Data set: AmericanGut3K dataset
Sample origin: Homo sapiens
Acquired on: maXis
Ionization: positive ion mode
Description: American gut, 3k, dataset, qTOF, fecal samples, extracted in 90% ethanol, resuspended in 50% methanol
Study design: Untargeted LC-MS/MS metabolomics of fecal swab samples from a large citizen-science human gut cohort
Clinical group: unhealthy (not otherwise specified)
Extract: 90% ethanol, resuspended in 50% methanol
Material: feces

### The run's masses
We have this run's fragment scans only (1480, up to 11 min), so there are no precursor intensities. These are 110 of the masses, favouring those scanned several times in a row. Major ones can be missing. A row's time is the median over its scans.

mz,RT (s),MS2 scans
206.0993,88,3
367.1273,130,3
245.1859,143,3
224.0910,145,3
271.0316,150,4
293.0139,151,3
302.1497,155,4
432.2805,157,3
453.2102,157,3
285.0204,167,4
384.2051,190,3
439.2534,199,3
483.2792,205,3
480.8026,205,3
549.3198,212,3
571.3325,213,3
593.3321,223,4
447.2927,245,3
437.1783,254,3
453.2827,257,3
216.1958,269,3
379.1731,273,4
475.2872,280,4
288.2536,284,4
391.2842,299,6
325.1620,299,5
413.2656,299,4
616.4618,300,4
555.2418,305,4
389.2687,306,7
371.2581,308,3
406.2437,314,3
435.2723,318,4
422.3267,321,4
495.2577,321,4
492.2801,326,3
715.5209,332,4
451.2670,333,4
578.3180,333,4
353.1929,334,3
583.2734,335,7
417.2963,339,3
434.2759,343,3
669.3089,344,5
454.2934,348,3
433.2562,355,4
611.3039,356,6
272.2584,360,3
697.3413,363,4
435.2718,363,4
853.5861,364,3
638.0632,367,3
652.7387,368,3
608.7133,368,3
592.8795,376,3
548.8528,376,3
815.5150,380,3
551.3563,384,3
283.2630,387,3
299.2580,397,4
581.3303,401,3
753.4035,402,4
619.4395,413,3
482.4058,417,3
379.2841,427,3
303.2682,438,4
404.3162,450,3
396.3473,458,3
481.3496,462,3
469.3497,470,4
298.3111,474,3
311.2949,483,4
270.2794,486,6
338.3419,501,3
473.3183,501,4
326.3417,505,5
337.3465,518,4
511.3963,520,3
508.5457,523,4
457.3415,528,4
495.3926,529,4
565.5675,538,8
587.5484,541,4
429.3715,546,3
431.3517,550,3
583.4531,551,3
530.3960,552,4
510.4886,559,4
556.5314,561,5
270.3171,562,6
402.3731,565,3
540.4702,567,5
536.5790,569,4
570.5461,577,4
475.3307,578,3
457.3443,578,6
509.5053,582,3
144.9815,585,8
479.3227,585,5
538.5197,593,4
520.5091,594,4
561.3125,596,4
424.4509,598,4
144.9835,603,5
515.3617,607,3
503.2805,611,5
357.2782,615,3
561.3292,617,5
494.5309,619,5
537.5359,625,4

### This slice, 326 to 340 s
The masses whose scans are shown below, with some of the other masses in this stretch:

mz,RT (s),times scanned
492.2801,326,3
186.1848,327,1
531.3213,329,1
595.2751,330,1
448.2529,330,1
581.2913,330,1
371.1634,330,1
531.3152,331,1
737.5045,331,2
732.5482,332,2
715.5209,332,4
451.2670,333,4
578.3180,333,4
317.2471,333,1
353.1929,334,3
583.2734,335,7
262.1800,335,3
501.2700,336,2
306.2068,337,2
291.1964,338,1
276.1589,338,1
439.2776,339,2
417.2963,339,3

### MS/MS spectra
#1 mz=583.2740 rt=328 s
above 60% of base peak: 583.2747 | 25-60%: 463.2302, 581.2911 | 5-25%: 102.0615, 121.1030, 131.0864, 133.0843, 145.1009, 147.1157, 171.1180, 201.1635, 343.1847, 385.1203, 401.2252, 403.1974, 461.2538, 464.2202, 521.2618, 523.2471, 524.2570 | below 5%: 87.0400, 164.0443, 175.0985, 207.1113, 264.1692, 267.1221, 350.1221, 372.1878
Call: Best ion formula, uncertain: C27H44NaO12+. This scan alone may not settle the call.

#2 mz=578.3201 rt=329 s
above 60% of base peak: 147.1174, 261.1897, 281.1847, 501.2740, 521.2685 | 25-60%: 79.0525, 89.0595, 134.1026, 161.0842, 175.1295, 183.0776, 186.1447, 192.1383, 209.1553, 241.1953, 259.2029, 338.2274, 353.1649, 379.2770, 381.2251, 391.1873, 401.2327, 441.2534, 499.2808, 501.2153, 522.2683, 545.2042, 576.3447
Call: Best ion formula, uncertain: C27H48NO12+. This scan alone may not settle the call.

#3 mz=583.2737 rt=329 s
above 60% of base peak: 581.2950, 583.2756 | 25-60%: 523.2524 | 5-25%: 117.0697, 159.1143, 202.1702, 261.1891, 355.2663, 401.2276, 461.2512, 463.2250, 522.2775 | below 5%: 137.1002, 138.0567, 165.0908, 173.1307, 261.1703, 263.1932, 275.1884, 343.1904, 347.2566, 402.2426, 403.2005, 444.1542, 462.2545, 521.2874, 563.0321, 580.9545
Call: Losses from the precursor: C2H4O2 to 523.2524. By mass alone: 117.0697 C9H9+.

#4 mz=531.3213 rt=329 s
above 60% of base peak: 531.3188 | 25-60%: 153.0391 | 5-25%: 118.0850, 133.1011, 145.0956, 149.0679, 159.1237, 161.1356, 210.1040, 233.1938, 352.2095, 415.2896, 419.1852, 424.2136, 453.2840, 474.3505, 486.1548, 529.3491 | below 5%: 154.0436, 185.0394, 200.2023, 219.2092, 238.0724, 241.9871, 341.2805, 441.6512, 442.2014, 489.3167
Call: By mass alone: 133.1011 C10H13+, 118.0850 C5H12NO2+.

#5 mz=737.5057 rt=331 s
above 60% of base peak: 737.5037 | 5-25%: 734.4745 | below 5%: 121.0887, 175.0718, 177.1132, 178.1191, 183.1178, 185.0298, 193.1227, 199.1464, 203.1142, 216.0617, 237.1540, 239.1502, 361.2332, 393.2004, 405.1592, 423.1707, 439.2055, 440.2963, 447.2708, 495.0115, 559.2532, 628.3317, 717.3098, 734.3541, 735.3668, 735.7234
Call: Best ion formula, uncertain: C36H74NaO13+. Another ion of the same compound would help confirm this.

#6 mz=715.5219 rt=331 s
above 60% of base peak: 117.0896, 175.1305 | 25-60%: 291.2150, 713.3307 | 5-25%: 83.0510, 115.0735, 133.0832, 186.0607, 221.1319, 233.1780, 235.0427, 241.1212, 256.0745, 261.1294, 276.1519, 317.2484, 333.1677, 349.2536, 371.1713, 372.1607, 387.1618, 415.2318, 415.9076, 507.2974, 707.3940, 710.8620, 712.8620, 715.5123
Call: Best ion formula, uncertain: C36H75O13+. This scan alone may not settle the call.

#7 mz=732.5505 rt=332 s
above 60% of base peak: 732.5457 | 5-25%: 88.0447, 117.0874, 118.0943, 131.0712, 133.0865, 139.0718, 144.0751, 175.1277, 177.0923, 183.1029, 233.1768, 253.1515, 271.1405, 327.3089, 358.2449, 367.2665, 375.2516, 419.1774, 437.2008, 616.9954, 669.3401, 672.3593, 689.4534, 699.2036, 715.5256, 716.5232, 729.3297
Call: Best ion formula, uncertain: C36H78NO13+. This scan alone may not settle the call.

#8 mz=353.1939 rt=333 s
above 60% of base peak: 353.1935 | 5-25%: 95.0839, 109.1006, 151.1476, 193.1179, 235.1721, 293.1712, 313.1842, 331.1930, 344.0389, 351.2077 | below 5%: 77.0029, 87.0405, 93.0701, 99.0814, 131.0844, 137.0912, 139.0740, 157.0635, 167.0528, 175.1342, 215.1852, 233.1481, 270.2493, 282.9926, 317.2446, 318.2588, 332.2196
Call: Best ion formula, uncertain: C17H30NaO6+.

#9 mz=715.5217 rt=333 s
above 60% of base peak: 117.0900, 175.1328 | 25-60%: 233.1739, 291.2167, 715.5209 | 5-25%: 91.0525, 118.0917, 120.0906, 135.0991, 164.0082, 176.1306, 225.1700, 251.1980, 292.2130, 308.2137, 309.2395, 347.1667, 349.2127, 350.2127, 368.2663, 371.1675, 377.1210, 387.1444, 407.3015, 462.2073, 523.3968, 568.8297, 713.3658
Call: C36H74O13, seen as [M+H]+; assigned to PPG (12), CC(O)COC(C)COC(C)COC(C)COC(C)COC(C)COC(C)COC(C)COC(C)COC(C)COC(C)COC(C)CO. Class: Organooxygen compounds.
Chance of each structure for C36H74O13 [M+H]+:
  PPG (12), CC(O)COC(C)COC(C)COC(C)COC(C)COC(C)COC(C)COC(C)COC(C)COC(C)COC(C)COC(C)CO 0.92
  not listed 0.08
Peaks:
  117.0900: C6H13O2+
  175.1328: C9H19O3+
  233.1739: C12H25O4+
  291.2167: C15H31O5+
  371.1675: C18H27O8+
  407.3015: C21H43O7+
  715.5209: precursor

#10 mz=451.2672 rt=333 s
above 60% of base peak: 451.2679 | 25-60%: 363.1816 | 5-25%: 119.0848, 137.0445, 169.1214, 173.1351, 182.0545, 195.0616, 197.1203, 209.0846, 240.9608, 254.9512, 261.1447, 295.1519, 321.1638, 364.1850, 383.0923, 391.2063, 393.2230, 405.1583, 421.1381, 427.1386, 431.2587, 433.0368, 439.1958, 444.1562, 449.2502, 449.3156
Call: Losses from the precursor: HF to 431.2587. By mass alone: 119.0848 C9H11+.

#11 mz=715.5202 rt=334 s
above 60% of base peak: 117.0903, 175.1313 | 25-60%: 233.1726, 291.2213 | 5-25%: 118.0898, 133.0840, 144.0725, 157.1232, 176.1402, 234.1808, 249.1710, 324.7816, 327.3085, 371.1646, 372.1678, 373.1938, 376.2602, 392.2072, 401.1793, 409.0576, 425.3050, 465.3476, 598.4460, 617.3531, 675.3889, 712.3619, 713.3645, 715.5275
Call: Best ion formula, uncertain: C36H75O13+. This scan alone may not settle the call.

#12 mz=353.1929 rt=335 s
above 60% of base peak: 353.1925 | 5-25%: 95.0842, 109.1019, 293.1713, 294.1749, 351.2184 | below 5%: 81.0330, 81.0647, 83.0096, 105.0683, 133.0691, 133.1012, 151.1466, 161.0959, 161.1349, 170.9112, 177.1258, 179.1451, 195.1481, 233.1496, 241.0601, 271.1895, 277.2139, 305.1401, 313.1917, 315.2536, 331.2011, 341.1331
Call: Best ion formula, uncertain: C17H30NaO6+.

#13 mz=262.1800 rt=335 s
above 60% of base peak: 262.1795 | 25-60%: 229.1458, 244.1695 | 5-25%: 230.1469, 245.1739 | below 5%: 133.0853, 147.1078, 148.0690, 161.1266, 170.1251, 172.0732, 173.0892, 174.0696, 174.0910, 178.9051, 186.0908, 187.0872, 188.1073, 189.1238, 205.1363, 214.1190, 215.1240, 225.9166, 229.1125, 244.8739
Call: Best ion formula, uncertain: C16H24NO2+. This scan alone may not settle the call.
Peaks:
  229.1458: C15H19NO+•
  244.1695: C16H22NO+ (H2O lost)
  262.1795: precursor

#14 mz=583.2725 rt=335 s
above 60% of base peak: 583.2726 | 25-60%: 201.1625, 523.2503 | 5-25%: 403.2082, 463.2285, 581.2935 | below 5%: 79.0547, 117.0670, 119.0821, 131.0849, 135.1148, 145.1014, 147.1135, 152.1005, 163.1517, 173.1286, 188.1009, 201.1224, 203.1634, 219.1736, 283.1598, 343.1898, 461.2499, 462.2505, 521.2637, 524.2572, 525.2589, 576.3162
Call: Likely formula C27H44O12 ([M+Na]+, ion C27H44NaO12+).
Peaks:
  79.0547: C6H7+
  131.0849: C10H11+
  145.1014: C11H13+
  201.1625: C15H21+
  203.1634: C11H23O3+
  219.1736: C15H23O+
  403.2082: C21H32NaO6+ (C6H12O6 lost)
  463.2285: C23H36NaO8+ (C4H8O4 lost)
  523.2503: C25H40NaO10+ (C2H4O2 lost)
  583.2726: precursor

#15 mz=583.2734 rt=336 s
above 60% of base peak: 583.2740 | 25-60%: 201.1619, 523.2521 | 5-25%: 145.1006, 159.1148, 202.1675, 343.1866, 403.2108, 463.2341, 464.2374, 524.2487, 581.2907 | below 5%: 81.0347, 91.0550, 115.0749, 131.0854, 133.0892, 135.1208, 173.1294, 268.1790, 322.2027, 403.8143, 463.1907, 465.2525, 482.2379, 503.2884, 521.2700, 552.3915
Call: Likely formula C27H44O12 ([M+Na]+, ion C27H44NaO12+).
Peaks:
  91.0550: C7H7+
  115.0749: C6H11O2+
  131.0854: C10H11+
  145.1006: C11H13+
  343.1866: C19H28NaO4+
  403.2108: C21H32NaO6+ (C6H12O6 lost)
  463.1907: C22H32NaO9+ (C5H12O3 lost)
  463.2341: C25H35O8+
  521.2700: C26H42NaO9+ (CH2O3 lost)
  583.2740: precursor

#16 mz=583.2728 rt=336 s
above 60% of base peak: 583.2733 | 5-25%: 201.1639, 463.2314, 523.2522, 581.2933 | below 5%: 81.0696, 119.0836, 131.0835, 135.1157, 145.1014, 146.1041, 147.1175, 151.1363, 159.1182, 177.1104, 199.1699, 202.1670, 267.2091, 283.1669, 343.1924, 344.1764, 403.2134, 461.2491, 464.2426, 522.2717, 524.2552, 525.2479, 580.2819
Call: Likely formula C27H44O12 ([M+Na]+, ion C27H44NaO12+).
Peaks:
  81.0696: C6H9+
  135.1157: C10H15+
  145.1014: C11H13+
  147.1175: C11H15+
  199.1699: C12H23O2+
  201.1639: C15H21+
  461.2491: C24H38NaO7+ (C3H6O5 lost)
  524.2552: C25H41NaO10+•
  583.2733: precursor

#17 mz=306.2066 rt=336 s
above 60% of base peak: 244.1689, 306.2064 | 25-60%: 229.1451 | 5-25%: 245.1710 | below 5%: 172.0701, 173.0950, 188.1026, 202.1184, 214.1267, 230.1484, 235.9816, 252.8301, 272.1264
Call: Likely formula C18H27NO3 ([M+H]+, ion C18H28NO3+).
Peaks:
  229.1451: C15H19NO+•
  244.1689: C16H22NO+ (C2H6O2 lost)
  306.2064: precursor

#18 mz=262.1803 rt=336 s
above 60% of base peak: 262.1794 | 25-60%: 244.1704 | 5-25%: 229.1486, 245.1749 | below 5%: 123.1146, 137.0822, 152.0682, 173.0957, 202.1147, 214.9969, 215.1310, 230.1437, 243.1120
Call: The ion is C16H24NO2+. This scan alone may not settle the call.
Chance of each structure for C16H23NO2 [M+H]+:
  CC1CC2(O)CC(=O)C3=CCCN4CCCC2C34C1 0.21
  Inundatine, CC1CC2CC(=O)C34CC(O)CN5CC3CC2C54C1 0.04
  Acrifoline, CC1CC23C4=CCCN2CCCC3C(O)CC4C1=O 0.03
  not listed 0.72
Peaks:
  173.0957: C12H13O+ (C4H11NO lost)
  244.1704: C16H22NO+ (H2O lost)
  262.1794: precursor

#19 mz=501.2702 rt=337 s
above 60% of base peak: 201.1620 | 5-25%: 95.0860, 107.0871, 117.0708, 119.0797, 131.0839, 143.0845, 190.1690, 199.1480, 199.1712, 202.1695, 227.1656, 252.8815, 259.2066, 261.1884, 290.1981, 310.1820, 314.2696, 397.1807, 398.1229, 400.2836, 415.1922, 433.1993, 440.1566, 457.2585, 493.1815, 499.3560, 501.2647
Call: Best ion formula, uncertain: C25H41O10+. This scan alone may not settle the call.

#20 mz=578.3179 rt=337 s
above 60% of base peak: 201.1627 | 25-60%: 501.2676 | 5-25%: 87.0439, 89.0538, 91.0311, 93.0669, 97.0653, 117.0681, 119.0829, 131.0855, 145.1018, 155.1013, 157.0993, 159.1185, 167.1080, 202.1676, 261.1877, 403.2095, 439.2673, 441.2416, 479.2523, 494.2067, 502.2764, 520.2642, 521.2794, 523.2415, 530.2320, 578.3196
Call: Comes out with scan 14, and together they fit one molecule, C27H44O12, as [M+Na]+ there and [M+NH4]+ here. So this ion is probably C27H48NO12+.
Peaks:
  87.0439: C4H7O2+
  97.0653: C6H9O+
  131.0855: C10H11+
  145.1018: C11H13+
  201.1627: C15H21+
  439.2673: C24H39O7+ (C3H9NO5 lost)
  501.2676: C25H41O10+ (C2H7NO2 lost)
  502.2764: C25H42O10+•
  521.2794: C24H43NO11+•
  578.3196: precursor

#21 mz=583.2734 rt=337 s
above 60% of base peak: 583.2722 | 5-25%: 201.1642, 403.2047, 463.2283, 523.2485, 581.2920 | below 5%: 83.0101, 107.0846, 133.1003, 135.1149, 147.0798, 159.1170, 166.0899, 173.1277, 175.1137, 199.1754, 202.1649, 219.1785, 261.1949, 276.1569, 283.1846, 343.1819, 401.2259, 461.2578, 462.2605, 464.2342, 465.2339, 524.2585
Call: Best ion formula, uncertain: C27H44NaO12+.
Peaks:
  83.0101: C2H4NaO2+
  107.0846: C8H11+
  133.1003: C10H13+
  147.0798: C10H11O+
  159.1170: C12H15+
  201.1642: C15H21+
  461.2578: C19H41O12+ (C8H3Na lost)
  463.2283: C23H36NaO8+ (C4H8O4 lost)
  523.2485: C25H40NaO10+ (C2H4O2 lost)
  583.2722: precursor

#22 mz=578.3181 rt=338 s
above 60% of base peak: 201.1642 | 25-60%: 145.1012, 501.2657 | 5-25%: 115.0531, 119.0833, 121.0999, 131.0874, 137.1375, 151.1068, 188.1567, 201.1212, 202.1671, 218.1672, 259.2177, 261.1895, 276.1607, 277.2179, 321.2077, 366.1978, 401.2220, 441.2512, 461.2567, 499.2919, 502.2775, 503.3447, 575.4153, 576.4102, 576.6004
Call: Comes out with scan 14, and together they fit one molecule, C27H44O12, as [M+Na]+ there and [M+NH4]+ here. That would make the ion C27H48NO12+.
Peaks:
  115.0531: C9H7+
  121.0999: C9H13+
  145.1012: C11H13+
  201.1642: C15H21+
  218.1672: C15H22O+•
  441.2512: C26H35NO5+•
  461.2567: C19H41O12+ (C8H7N lost)
  499.2919: C26H43O9+ (CH5NO3 lost)
  501.2657: C25H41O10+ (C2H7NO2 lost)
  502.2775: C25H42O10+•

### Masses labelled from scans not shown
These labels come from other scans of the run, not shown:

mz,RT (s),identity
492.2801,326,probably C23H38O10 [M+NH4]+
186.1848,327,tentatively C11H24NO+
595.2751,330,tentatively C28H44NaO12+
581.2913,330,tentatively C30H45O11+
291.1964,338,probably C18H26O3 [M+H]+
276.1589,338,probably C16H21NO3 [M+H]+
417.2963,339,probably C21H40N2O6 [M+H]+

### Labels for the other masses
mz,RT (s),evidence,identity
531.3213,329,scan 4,no label
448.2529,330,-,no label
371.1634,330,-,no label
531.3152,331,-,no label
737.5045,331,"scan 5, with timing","probably [M+Na]+ of the molecule that gives 715.5209 (PPG (12)), usually a lab contaminant"
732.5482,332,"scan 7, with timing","probably [M+NH4]+ of the molecule that gives 715.5209 (PPG (12)), usually a lab contaminant"
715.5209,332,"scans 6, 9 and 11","PPG (12), C36H74O13 [M+H]+, usually a lab contaminant"
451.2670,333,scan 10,no label
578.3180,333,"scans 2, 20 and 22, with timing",probably [M+NH4]+ of the molecule that gives 583.2734 (C27H44O12)
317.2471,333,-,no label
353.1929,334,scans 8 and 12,tentatively C17H30NaO6+
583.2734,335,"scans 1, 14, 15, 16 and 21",probably C27H44O12 [M+Na]+
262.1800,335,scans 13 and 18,tentatively C16H24NO2+
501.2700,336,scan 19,tentatively C25H41O10+
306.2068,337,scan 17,probably C18H27NO3 [M+H]+
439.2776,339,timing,probably [M+Na]+ of the molecule that gives 417.2963 (C21H40N2O6)

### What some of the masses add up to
- At 332 s, 3 masses probably come from one molecule, PPG (12) (C36H74O13), usually a lab contaminant: 715.5209 [M+H]+, 737.5045 [M+Na]+ and 732.5482 [M+NH4]+.
- At 335 s, 2 masses probably come from one molecule, C27H44O12: 583.2734 [M+Na]+ and 578.3180 [M+NH4]+.
- At 339 s, 2 masses probably come from one molecule, C21H40N2O6: 417.2963 [M+H]+ and 439.2776 [M+Na]+.